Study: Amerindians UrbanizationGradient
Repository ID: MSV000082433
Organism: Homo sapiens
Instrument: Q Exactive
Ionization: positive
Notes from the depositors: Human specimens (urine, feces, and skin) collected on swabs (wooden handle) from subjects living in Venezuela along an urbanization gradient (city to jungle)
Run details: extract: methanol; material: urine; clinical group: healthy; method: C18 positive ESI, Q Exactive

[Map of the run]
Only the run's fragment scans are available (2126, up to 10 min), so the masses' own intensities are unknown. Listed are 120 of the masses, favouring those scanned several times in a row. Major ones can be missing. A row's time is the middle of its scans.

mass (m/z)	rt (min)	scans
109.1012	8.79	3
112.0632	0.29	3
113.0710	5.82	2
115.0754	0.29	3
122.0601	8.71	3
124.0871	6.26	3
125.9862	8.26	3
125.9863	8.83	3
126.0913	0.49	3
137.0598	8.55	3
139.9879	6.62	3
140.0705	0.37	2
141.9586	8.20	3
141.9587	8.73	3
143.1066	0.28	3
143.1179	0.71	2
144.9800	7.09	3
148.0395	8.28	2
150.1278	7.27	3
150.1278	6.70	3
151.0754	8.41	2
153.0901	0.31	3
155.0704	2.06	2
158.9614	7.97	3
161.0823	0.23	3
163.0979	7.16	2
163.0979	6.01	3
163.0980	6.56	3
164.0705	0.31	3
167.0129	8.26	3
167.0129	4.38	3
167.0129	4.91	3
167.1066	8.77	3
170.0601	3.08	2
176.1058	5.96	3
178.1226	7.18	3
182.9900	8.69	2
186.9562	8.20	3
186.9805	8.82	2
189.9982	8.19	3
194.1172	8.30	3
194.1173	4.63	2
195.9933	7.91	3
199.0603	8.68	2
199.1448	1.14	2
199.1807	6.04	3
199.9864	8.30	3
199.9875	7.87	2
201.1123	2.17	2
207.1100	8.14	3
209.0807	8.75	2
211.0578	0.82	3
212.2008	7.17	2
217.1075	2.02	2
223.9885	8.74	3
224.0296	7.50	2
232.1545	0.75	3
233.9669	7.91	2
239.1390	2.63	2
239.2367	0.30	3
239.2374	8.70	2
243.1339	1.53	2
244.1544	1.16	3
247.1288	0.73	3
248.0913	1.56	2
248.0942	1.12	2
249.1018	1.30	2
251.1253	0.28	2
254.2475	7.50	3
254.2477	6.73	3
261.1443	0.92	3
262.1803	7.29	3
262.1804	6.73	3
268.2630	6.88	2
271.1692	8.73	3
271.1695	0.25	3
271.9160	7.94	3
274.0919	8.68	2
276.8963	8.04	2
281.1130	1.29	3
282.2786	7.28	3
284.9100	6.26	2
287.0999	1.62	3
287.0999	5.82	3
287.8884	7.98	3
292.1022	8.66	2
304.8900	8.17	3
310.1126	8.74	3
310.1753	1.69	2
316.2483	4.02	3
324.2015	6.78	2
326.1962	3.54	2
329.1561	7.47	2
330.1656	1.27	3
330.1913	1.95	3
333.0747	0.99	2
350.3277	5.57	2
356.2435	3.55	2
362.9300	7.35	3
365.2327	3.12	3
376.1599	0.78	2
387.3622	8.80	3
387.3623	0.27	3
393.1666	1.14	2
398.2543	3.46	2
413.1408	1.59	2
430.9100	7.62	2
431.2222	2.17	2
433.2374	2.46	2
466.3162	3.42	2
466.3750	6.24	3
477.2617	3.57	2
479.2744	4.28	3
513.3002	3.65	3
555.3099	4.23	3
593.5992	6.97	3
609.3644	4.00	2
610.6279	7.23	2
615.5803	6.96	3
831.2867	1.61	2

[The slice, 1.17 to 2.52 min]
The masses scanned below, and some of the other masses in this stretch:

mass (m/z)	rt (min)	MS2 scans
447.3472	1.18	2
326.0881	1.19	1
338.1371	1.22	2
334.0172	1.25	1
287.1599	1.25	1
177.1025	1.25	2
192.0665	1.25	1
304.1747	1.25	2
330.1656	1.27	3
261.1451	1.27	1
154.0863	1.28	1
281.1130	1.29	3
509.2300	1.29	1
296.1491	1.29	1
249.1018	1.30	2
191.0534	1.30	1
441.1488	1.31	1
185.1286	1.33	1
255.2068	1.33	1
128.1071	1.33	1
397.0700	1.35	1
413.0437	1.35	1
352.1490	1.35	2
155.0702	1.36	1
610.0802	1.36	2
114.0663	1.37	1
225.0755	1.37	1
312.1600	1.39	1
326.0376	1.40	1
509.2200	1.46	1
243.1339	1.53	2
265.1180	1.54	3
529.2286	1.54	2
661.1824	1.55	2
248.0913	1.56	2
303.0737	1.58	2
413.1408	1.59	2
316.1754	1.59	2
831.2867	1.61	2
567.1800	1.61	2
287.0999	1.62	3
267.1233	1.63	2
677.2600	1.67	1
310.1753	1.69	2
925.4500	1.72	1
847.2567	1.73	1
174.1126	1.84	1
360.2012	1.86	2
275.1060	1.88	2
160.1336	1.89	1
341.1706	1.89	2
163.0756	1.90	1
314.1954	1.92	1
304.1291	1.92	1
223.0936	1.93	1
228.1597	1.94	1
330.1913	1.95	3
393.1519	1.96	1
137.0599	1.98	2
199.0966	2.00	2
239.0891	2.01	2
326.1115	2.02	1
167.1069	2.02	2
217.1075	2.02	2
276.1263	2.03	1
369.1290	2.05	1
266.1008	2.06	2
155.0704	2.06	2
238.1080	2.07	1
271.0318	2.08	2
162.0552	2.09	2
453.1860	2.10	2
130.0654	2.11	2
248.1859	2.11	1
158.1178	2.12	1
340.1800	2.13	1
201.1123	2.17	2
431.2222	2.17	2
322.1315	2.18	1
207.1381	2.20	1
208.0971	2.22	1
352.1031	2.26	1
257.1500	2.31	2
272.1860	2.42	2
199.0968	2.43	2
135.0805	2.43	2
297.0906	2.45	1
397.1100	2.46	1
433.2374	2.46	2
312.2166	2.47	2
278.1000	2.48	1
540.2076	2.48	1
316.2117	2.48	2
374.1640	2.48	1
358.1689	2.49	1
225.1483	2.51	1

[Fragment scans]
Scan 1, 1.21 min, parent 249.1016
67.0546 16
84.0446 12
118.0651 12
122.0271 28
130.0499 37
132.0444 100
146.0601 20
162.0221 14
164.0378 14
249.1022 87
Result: Ion formula probably C16H13N2O+. A better scan would help confirm this. (p = 0.75).
Candidates for C16H12N2O [M+H]+, with the chance of each:
  2-(1H-indol-3-yl)-1,2-dihydroindol-3-one, O=C1c2ccccc2NC1c1c[nH]c2ccccc12 0.24
  3-(1H-indol-3-yl)-1,3-dihydroindol-2-one, OC1=Nc2ccccc2C1c1c[nH]c2ccccc12 (in silico) 0.03
  2-(1H-indol-3-ylmethylideneamino)benzaldehyde, O=Cc1ccccc1N=Cc1c[nH]c2ccccc12 0.03
  other 0.70
Peaks:
  67.0546 C5H7+
  84.0446 C4H6NO+
  118.0651 C8H8N+
  132.0444 C8H6NO+
  146.0601 C9H8NO+
  249.1022 C16H13N2O+ precursor

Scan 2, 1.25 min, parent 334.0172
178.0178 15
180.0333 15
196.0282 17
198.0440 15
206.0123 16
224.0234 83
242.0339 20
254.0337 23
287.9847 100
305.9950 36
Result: Reads as calcium adduct ion (CaC12H12N3O4S+). (p = 0.57)

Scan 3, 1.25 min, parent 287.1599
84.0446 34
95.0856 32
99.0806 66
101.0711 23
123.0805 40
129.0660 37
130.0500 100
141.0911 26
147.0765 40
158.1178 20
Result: Likely formula C13H22N2O5 ([M+H]+, ion C13H23N2O5+). (p = 0.81). Class: Carboxylic acids and derivatives.
Peaks:
  84.0446 C4H6NO+
  95.0856 C7H11+
  99.0806 C6H11O+
  101.0711 C4H9N2O+
  123.0805 C8H11O+
  129.0660 C5H9N2O2+
  130.0500 C5H8NO3+
  141.0911 C8H13O2+
  147.0765 C5H11N2O3+
  158.1178 C8H16NO2+

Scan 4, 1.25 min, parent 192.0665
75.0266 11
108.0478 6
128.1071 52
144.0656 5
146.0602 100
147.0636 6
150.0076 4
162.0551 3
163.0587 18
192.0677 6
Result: Likely formula C10H9NO3 ([M+H]+, ion C10H10NO3+). (p = 0.76).
Peaks:
  146.0602 C9H8NO+
  192.0677 C10H10NO3+ precursor

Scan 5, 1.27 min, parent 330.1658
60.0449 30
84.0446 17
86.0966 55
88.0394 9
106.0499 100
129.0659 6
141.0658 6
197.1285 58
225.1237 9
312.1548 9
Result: Ion formula C14H24N3O6+; adduct and structure open. (p = 1.00).
Candidates, with the chance of each:
  Glu-Leu-Ser, CC(C)CC(NC(=O)C(N)CCC(=O)O)C(=O)NC(CO)C(=O)O as [M+H-H2O]+ 0.12
  CC(C)CC(NC(=O)C1CCC(=O)N1)C(=O)NC(CO)C(=O)O as [M+H]+ (in silico) 0.07
  Glu-Ile-Ser, CCC(C)C(NC(=O)C(N)CCC(=O)O)C(=O)NC(CO)C(=O)O as [M+H-H2O]+ 0.04
  other 0.77
Peaks:
  60.0449 C2H6NO+
  84.0446 C4H6NO+
  86.0966 C5H12N+
  88.0394 C3H6NO2+
  106.0499 C3H8NO3+
  129.0659 C5H9N2O2+
  141.0658 C6H9N2O2+
  197.1285 C10H17N2O2+
  225.1237 C11H17N2O3+
  312.1548 C14H22N3O5+

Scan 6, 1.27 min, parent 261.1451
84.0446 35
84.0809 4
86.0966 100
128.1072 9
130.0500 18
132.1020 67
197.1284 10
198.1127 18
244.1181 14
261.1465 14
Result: [M+H]+ of gamma-Glutamylleucine (C11H20N2O5); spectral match. CC(C)CC(N=C(O)CCC(N)C(=O)O)C(=O)O No standard was run, so an isomer is possible. Belongs to Carboxylic acids and derivatives.
Peaks:
  84.0446 C4H6NO+
  86.0966 C5H12N+
  130.0500 C5H8NO3+
  132.1020 C6H14NO2+
  198.1127 C10H16NO3+
  244.1181 C11H18NO5+
  261.1465 C11H21N2O5+ precursor

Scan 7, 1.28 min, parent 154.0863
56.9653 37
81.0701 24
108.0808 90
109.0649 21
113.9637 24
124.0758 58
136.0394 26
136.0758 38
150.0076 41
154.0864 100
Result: Ion formula probably C8H12NO2+. (p = 0.89).
Peaks:
  81.0701 C6H9+
  108.0808 C7H10N+
  109.0649 C7H9O+
  124.0758 C7H10NO+
  136.0758 C8H10NO+
  154.0864 C8H12NO2+ precursor

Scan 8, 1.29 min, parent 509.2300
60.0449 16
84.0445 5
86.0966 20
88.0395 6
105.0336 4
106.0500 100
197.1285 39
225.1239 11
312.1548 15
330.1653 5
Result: By mass alone: 106.0500 C3H8NO3+, 88.0395 C3H6NO2+, 86.0966 C5H12N+, 84.0445 C4H6NO+, 60.0449 C2H6NO+.

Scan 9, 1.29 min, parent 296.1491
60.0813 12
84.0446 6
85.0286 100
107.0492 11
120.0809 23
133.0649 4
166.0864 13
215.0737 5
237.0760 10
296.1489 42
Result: Likely formula C15H21NO5 ([M+H]+, ion C15H22NO5+). (p = 0.75).
Candidates for C15H21NO5 [M+H]+, with the chance of each:
  4-hydroxyphenylacetoylcarnitine, C[N+](C)(C)CC(CC(=O)[O-])OC(=O)Cc1ccc(O)cc1 0.25
  C[N+](C)(C)CC(CC(=O)[O-])OC(=O)Cc1cccc(O)c1 (in silico) 0.03
  other 0.72
Peaks:
  60.0813 C3H10N+
  84.0446 C4H6NO+
  85.0286 C4H5O2+
  107.0492 C7H7O+
  120.0809 C8H10N+
  166.0864 C9H12NO2+
  237.0760 C12H13O5+
  296.1489 C15H22NO5+ precursor

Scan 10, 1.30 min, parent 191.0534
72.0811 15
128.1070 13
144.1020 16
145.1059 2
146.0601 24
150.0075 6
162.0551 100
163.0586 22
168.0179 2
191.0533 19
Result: Likely formula C10H7NO3 ([M+H]+, ion C10H8NO3+). What was isolated is the M+1 isotope of that ion. (p = 0.91)

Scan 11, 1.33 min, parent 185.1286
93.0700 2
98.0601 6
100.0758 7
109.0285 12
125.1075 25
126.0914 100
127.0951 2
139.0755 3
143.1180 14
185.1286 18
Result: [M+H]+ of C9H16N2O2; best candidate, uncertain: N-[3-(2-oxopyrrolidin-1-yl)propyl]acetamide, CC(=O)NCCCN1CCCC1=O. (p = 0.53).
Candidates for C9H16N2O2 [M+H]+, with the chance of each:
  N-[3-(2-oxopyrrolidin-1-yl)propyl]acetamide, CC(=O)NCCCN1CCCC1=O 0.53
  other 0.47
Peaks:
  98.0601 C5H8NO+
  100.0758 C5H10NO+
  125.1075 C7H13N2+
  126.0914 C7H12NO+
  143.1180 C7H15N2O+
  185.1286 C9H17N2O2+ precursor

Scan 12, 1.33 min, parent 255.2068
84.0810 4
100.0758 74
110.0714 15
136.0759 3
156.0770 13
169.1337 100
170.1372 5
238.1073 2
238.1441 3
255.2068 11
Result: Ion formula probably C14H27N2O2+. (p = 0.77).
Peaks:
  100.0758 C5H10NO+
  169.1337 C9H17N2O+
  255.2068 C14H27N2O2+ precursor

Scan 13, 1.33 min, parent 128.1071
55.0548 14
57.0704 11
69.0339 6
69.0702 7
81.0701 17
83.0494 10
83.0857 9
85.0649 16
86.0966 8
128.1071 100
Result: Likely formula C7H13NO ([M+H]+, ion C7H14NO+). (p = 0.73).
Candidates for C7H13NO [M+H]+, with the chance of each:
  3-quinuclidinol, OC1CN2CCC1CC2 0.11
  1-amino-5-methylhex-4-en-3-one, CC(C)=CC(=O)CCN 0.03
  other 0.86
Peaks:
  55.0548 C4H7+
  57.0704 C4H9+
  69.0339 C4H5O+
  69.0702 C5H9+
  81.0701 C6H9+
  83.0494 C5H7O+
  83.0857 C6H11+
  85.0649 C5H9O+
  86.0966 C5H12N+
  128.1071 C7H14NO+ precursor

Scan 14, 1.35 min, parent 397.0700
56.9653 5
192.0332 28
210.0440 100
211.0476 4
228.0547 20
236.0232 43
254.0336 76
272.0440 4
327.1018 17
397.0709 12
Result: Ranked ion formulas (unconfirmed): C16H17N2O8S+ 0.45.

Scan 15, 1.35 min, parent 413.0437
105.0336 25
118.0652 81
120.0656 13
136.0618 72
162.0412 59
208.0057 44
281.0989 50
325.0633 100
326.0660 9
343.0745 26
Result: By mass alone: 120.0656 C4H10NO3+, 118.0652 C8H8N+.

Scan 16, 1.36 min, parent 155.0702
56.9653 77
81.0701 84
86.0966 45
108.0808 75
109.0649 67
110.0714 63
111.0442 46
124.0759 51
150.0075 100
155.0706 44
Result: Precursor loses CH2O2 to 109.0649, C2H2O3 to 81.0701. By mass alone: 81.0701 C6H9+.

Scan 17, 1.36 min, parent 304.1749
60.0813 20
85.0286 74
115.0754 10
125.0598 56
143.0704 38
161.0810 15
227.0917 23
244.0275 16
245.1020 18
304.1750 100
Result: [M+H]+ of CAR 7:1;O2, C14H25NO6 (rule-based lipid annotation).
Peaks:
  60.0813 C3H10N+
  85.0286 C4H5O2+
  115.0754 C6H11O2+
  125.0598 C7H9O2+
  143.0704 C7H11O3+
  161.0810 C7H13O4+
  227.0917 C11H15O5+
  245.1020 C11H17O6+
  304.1750 C14H26NO6+ precursor

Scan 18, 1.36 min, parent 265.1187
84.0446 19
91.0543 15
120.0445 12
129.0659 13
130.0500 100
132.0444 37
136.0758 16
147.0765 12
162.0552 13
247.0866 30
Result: Likely formula C13H16N2O4 ([M+H]+, ion C13H17N2O4+). (p = 0.79).
Candidates for C13H16N2O4 [M+H]+, with the chance of each:
  Phenylacetylglutamine, NC(=O)CCC(NC(=O)Cc1ccccc1)C(=O)O 0.10
  other 0.90
Peaks:
  84.0446 C4H6NO+
  91.0543 C7H7+
  120.0445 C7H6NO+
  129.0659 C5H9N2O2+
  130.0500 C5H8NO3+
  132.0444 C8H6NO+
  136.0758 C8H10NO+
  147.0765 C5H11N2O3+
  162.0552 C9H8NO2+

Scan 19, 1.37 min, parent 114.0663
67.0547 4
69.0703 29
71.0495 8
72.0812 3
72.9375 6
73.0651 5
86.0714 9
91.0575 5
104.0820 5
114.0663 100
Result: Ion formula probably C4H8N3O+. A better scan would help confirm this.

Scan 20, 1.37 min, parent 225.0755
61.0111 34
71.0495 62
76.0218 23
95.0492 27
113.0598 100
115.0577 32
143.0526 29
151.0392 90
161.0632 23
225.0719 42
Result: By mass alone: 71.0495 C4H7O+.

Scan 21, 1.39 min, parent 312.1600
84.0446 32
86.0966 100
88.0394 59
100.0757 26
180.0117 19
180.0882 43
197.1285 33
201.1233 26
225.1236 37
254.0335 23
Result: By mass alone: 88.0394 C3H6NO2+, 86.0966 C5H12N+, 84.0446 C4H6NO+.

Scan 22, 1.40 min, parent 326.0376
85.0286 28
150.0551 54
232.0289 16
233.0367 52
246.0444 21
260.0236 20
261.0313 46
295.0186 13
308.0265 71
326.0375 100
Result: Likely Urothion, CSc1c(C(O)CO)sc2nc3nc(N)[nH]c(=O)c3nc12 (C11H11N5O3S2, [M+H]+). (p = 0.77).
Candidates for C11H11N5O3S2 [M+H]+, with the chance of each:
  Urothion, CSc1c(C(O)CO)sc2nc3nc(N)[nH]c(=O)c3nc12 0.77
  other 0.23
Peaks:
  85.0286 C4H5O2+
  150.0551 C8H8NO2+
  232.0289 C9H6N5OS+
  233.0367 C9H7N5OS+•
  246.0444 C10H8N5OS+
  260.0236 C10H6N5O2S+
  261.0313 C10H7N5O2S+•
  295.0186 C10H9N5O2S2+•
  308.0265 C11H10N5O2S2+
  326.0375 C11H12N5O3S2+ precursor

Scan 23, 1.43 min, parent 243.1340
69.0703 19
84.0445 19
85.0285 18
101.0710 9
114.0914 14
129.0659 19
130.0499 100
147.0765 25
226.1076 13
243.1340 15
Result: Likely formula C11H18N2O4 ([M+H]+, ion C11H19N2O4+). (p = 0.74). Class: Carboxylic acids and derivatives.
Peaks:
  69.0703 C5H9+
  84.0445 C4H6NO+
  85.0285 C4H5O2+
  101.0710 C4H9N2O+
  114.0914 C6H12NO+
  129.0659 C5H9N2O2+
  130.0499 C5H8NO3+
  147.0765 C5H11N2O3+
  226.1076 C11H16NO4+
  243.1340 C11H19N2O4+ precursor

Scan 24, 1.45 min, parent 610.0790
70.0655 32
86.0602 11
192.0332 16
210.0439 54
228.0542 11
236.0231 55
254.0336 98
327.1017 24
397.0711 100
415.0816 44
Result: By mass alone: 86.0602 C4H8NO+, 70.0655 C4H8N+.

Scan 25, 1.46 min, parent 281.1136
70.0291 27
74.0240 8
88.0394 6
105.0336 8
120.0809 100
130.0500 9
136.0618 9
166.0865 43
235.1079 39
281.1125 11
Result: Level 3: C13H16N2O5 | [M+H]+ | Asp-Phe or isomer | NC(CC(=O)O)C(O)=NC(Cc1ccccc1)C(=O)O. Class: Organic acids and derivatives / Carboxylic acids and derivatives.
Peaks:
  70.0291 C3H4NO+
  88.0394 C3H6NO2+
  120.0809 C8H10N+
  166.0865 C9H12NO2+
  235.1079 C12H15N2O3+
  281.1125 C13H17N2O5+ precursor

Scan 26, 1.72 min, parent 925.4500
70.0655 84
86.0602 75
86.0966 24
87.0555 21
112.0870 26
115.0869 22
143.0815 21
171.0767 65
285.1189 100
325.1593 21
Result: By mass alone: 143.0815 C6H11N2O2+, 115.0869 C5H11N2O+, 87.0555 C3H7N2O+, 86.0966 C5H12N+, 86.0602 C4H8NO+, 70.0655 C4H8N+.

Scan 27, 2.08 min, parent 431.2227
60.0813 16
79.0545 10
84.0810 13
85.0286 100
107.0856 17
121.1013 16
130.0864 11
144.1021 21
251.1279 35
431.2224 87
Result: Ion formula probably C20H35N2O6S+. (p = 0.59).
Peaks:
  60.0813 C3H10N+
  79.0545 C6H7+
  84.0810 C5H10N+
  85.0286 C4H5O2+
  107.0856 C8H11+
  121.1013 C9H13+
  130.0864 C6H12NO2+
  144.1021 C7H14NO2+
  251.1279 C14H19O4+
  431.2224 C20H35N2O6S+ precursor

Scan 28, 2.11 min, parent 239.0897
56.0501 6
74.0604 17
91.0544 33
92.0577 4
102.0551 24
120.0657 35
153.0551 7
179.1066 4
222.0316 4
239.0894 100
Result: Ion formula C10H16NaO5+; adduct and structure open. This ion alone may not settle the call.

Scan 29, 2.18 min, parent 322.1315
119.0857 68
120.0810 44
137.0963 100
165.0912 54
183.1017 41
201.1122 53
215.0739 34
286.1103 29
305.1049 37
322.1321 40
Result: Likely formula C13H23NO6S ([M+H]+, ion C13H24NO6S+). (p = 0.99).
Candidates for C13H23NO6S [M+H]+, with the chance of each:
  NC(CSC(CCCCCCC(=O)O)CC(=O)O)C(=O)O (in silico) 0.13
  other 0.87
Peaks:
  119.0857 C9H11+
  120.0810 C8H10N+
  137.0963 C9H13O+
  165.0912 C10H13O2+
  183.1017 C10H15O3+
  201.1122 C10H17O4+
  215.0739 C10H15O3S+
  286.1103 C13H20NO4S+
  305.1049 C13H21O6S+
  322.1321 C13H24NO6S+ precursor

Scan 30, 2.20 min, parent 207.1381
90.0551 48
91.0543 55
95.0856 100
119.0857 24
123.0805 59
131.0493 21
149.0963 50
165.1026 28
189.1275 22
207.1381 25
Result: Ion formula C13H19O2+; adduct and structure open. (p = 0.99).
Peaks:
  91.0543 C7H7+
  95.0856 C7H11+
  119.0857 C9H11+
  123.0805 C8H11O+
  149.0963 C10H13O+
  189.1275 C13H17O+
  207.1381 C13H19O2+ precursor

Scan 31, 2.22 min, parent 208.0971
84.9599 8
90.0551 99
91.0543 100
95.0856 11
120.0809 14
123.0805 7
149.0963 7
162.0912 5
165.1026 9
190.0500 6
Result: Likely formula C11H13NO3 ([M+H]+, ion C11H14NO3+). (p = 0.98).
Candidates for C11H13NO3 [M+H]+, with the chance of each:
  phenylacetylalanine, CC(NC(=O)Cc1ccccc1)C(=O)O 0.20
  other 0.80
Peaks:
  90.0551 C3H8NO2+
  91.0543 C7H7+
  95.0856 C7H11+
  120.0809 C8H10N+
  123.0805 C8H11O+
  149.0963 C10H13O+
  162.0912 C10H12NO+

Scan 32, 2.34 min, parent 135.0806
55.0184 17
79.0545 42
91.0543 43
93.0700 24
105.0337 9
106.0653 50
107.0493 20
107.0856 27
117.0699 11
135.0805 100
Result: Ion formula C9H11O+; adduct and structure open. (p = 1.00).
Peaks:
  55.0184 C3H3O+
  79.0545 C6H7+
  91.0543 C7H7+
  93.0700 C7H9+
  105.0337 C7H5O+
  107.0493 C7H7O+
  107.0856 C8H11+
  117.0699 C9H9+
  135.0805 C9H11O+ precursor

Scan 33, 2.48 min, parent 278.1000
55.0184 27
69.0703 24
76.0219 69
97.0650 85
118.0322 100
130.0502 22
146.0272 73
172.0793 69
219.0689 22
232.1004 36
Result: By mass alone: 130.0502 C5H8NO3+, 69.0703 C5H9+, 55.0184 C3H3O+.

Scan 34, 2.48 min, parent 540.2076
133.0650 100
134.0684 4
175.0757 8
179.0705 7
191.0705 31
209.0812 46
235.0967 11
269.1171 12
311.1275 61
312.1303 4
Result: Ion formula probably C25H34NO12+. (p = 0.55).
Peaks:
  133.0650 C9H9O+
  175.0757 C11H11O2+
  179.0705 C10H11O3+
  191.0705 C11H11O3+
  209.0812 C11H13O4+
  235.0967 C13H15O4+
  269.1171 C17H17O3+
  311.1275 C19H19O4+

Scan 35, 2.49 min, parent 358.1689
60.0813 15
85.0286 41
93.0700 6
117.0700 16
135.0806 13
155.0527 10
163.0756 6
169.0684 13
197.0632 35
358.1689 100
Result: Ranked ion formulas (unconfirmed): C17H28NO5S+ 0.53. Assuming C17H28NO5S+: assigned ions: 197.0632 C10H13O2S+, 169.0684 C9H13OS+, 163.0756 C10H11O2+, 155.0527 C8H11OS+, 135.0806 C9H11O+, 117.0700 C9H9+, 93.0700 C7H9+, 85.0286 C4H5O2+, 60.0813 C3H10N+.

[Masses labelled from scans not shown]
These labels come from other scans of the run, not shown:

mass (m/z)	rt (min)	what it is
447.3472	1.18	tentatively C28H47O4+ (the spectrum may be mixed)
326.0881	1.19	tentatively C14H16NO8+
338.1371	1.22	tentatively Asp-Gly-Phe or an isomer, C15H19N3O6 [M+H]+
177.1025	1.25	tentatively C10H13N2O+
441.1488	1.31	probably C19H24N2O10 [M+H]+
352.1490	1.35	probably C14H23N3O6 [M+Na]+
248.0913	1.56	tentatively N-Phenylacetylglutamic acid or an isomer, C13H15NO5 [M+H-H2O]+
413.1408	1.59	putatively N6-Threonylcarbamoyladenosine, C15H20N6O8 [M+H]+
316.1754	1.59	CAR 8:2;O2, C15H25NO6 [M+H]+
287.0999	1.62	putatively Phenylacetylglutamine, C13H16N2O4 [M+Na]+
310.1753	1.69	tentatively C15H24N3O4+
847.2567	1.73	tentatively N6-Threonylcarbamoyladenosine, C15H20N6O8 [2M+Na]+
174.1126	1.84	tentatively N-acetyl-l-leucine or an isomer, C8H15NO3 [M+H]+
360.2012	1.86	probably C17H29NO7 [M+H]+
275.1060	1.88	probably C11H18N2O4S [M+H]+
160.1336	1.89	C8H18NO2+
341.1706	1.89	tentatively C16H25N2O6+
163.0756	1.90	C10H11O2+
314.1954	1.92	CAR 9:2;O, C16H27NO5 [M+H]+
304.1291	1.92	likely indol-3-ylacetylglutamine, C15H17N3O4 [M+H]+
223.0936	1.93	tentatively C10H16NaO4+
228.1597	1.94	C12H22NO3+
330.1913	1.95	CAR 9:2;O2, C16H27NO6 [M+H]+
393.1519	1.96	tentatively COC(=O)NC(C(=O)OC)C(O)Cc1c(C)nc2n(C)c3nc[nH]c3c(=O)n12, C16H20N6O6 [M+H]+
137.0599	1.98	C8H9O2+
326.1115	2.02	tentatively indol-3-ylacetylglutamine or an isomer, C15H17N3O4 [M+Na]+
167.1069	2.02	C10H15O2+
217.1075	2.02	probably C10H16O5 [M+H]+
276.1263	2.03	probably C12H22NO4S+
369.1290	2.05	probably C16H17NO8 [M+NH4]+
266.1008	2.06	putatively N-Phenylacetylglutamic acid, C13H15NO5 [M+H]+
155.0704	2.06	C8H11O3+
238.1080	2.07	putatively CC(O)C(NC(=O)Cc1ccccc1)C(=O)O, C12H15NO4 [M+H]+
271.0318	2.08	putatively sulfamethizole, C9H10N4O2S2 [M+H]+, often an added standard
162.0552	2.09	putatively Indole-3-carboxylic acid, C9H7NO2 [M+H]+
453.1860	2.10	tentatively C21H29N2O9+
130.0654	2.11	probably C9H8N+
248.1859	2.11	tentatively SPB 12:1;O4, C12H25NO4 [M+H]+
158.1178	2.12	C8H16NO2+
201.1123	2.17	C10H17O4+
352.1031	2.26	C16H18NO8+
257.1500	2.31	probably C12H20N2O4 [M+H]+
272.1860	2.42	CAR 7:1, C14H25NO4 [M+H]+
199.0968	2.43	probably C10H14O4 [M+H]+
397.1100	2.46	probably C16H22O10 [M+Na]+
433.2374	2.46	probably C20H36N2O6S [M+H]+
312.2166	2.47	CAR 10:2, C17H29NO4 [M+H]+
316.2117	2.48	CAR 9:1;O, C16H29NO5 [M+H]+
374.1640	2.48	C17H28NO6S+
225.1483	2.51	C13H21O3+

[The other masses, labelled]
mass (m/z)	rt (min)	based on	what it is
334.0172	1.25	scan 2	probably a calcium adduct ion
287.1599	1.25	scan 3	probably C13H22N2O5 [M+H]+
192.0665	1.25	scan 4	probably C10H9NO3 [M+H]+
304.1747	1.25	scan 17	CAR 7:1;O2, C14H25NO6 [M+H]+
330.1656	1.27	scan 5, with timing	probably [M+H]+ of the molecule that gives 352.1490 (C14H23N3O6)
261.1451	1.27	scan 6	putatively gamma-Glutamylleucine or an isomer, C11H20N2O5 [M+H]+
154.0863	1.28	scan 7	tentatively C8H12NO2+
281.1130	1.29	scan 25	tentatively Asp-Phe or an isomer, C13H16N2O5 [M+H]+
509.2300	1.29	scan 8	unknown
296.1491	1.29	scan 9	probably C15H21NO5 [M+H]+
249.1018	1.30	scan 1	tentatively C16H13N2O+
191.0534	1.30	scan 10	perhaps an isotope peak of C10H8NO3+
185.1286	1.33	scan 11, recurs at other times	tentatively N-[3-(2-oxopyrrolidin-1-yl)propyl]acetamide, C9H16N2O2 [M+H]+ (perhaps background, or a peak's tail)
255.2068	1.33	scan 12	tentatively C14H27N2O2+
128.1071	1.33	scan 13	probably C7H13NO [M+H]+
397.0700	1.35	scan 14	unknown
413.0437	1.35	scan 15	unknown
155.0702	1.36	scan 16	unknown
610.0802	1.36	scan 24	unknown
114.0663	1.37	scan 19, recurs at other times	tentatively C4H8N3O+ (perhaps background, or a peak's tail)
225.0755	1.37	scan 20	unknown
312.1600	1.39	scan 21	unknown
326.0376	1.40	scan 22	likely Urothion, C11H11N5O3S2 [M+H]+
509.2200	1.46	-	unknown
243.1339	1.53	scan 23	probably C11H18N2O4 [M+H]+
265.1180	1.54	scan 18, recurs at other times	probably C13H16N2O4 [M+H]+ (perhaps background, or a peak's tail)
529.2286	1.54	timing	probably [2M+H]+ of the molecule that gives 287.0999 (putatively Phenylacetylglutamine)
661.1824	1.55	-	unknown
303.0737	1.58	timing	probably [M+K]+ of the molecule that gives 287.0999 (putatively Phenylacetylglutamine)
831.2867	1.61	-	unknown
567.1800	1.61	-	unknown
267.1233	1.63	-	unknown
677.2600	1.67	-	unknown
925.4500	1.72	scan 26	unknown
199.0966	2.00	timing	probably [M+H-H2O]+ of the molecule that gives 217.1075 (C10H16O5)
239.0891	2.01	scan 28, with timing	probably [M+Na]+ of the molecule that gives 217.1075 (C10H16O5)
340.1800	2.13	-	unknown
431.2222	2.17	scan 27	tentatively C20H35N2O6S+
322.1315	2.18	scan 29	probably C13H23NO6S [M+H]+
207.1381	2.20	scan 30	C13H19O2+
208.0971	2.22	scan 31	probably C11H13NO3 [M+H]+
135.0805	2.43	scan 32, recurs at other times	C9H11O+ (perhaps background, or a peak's tail)
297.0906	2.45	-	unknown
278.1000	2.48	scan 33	unknown
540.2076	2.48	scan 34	tentatively C25H34NO12+
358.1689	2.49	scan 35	unknown

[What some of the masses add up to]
- At 1.35 min, 2 masses probably come from one molecule, C14H23N3O6: 352.1490 [M+Na]+ and 330.1656 [M+H]+.
- At 1.62 min, 3 masses probably come from one molecule, putatively Phenylacetylglutamine (C13H16N2O4): 287.0999 [M+Na]+, 303.0737 [M+K]+ and 529.2286 [2M+H]+.
- At 2.02 min, 3 masses probably come from one molecule, C10H16O5: 217.1075 [M+H]+, 239.0891 [M+Na]+ and 199.0966 [M+H-H2O]+.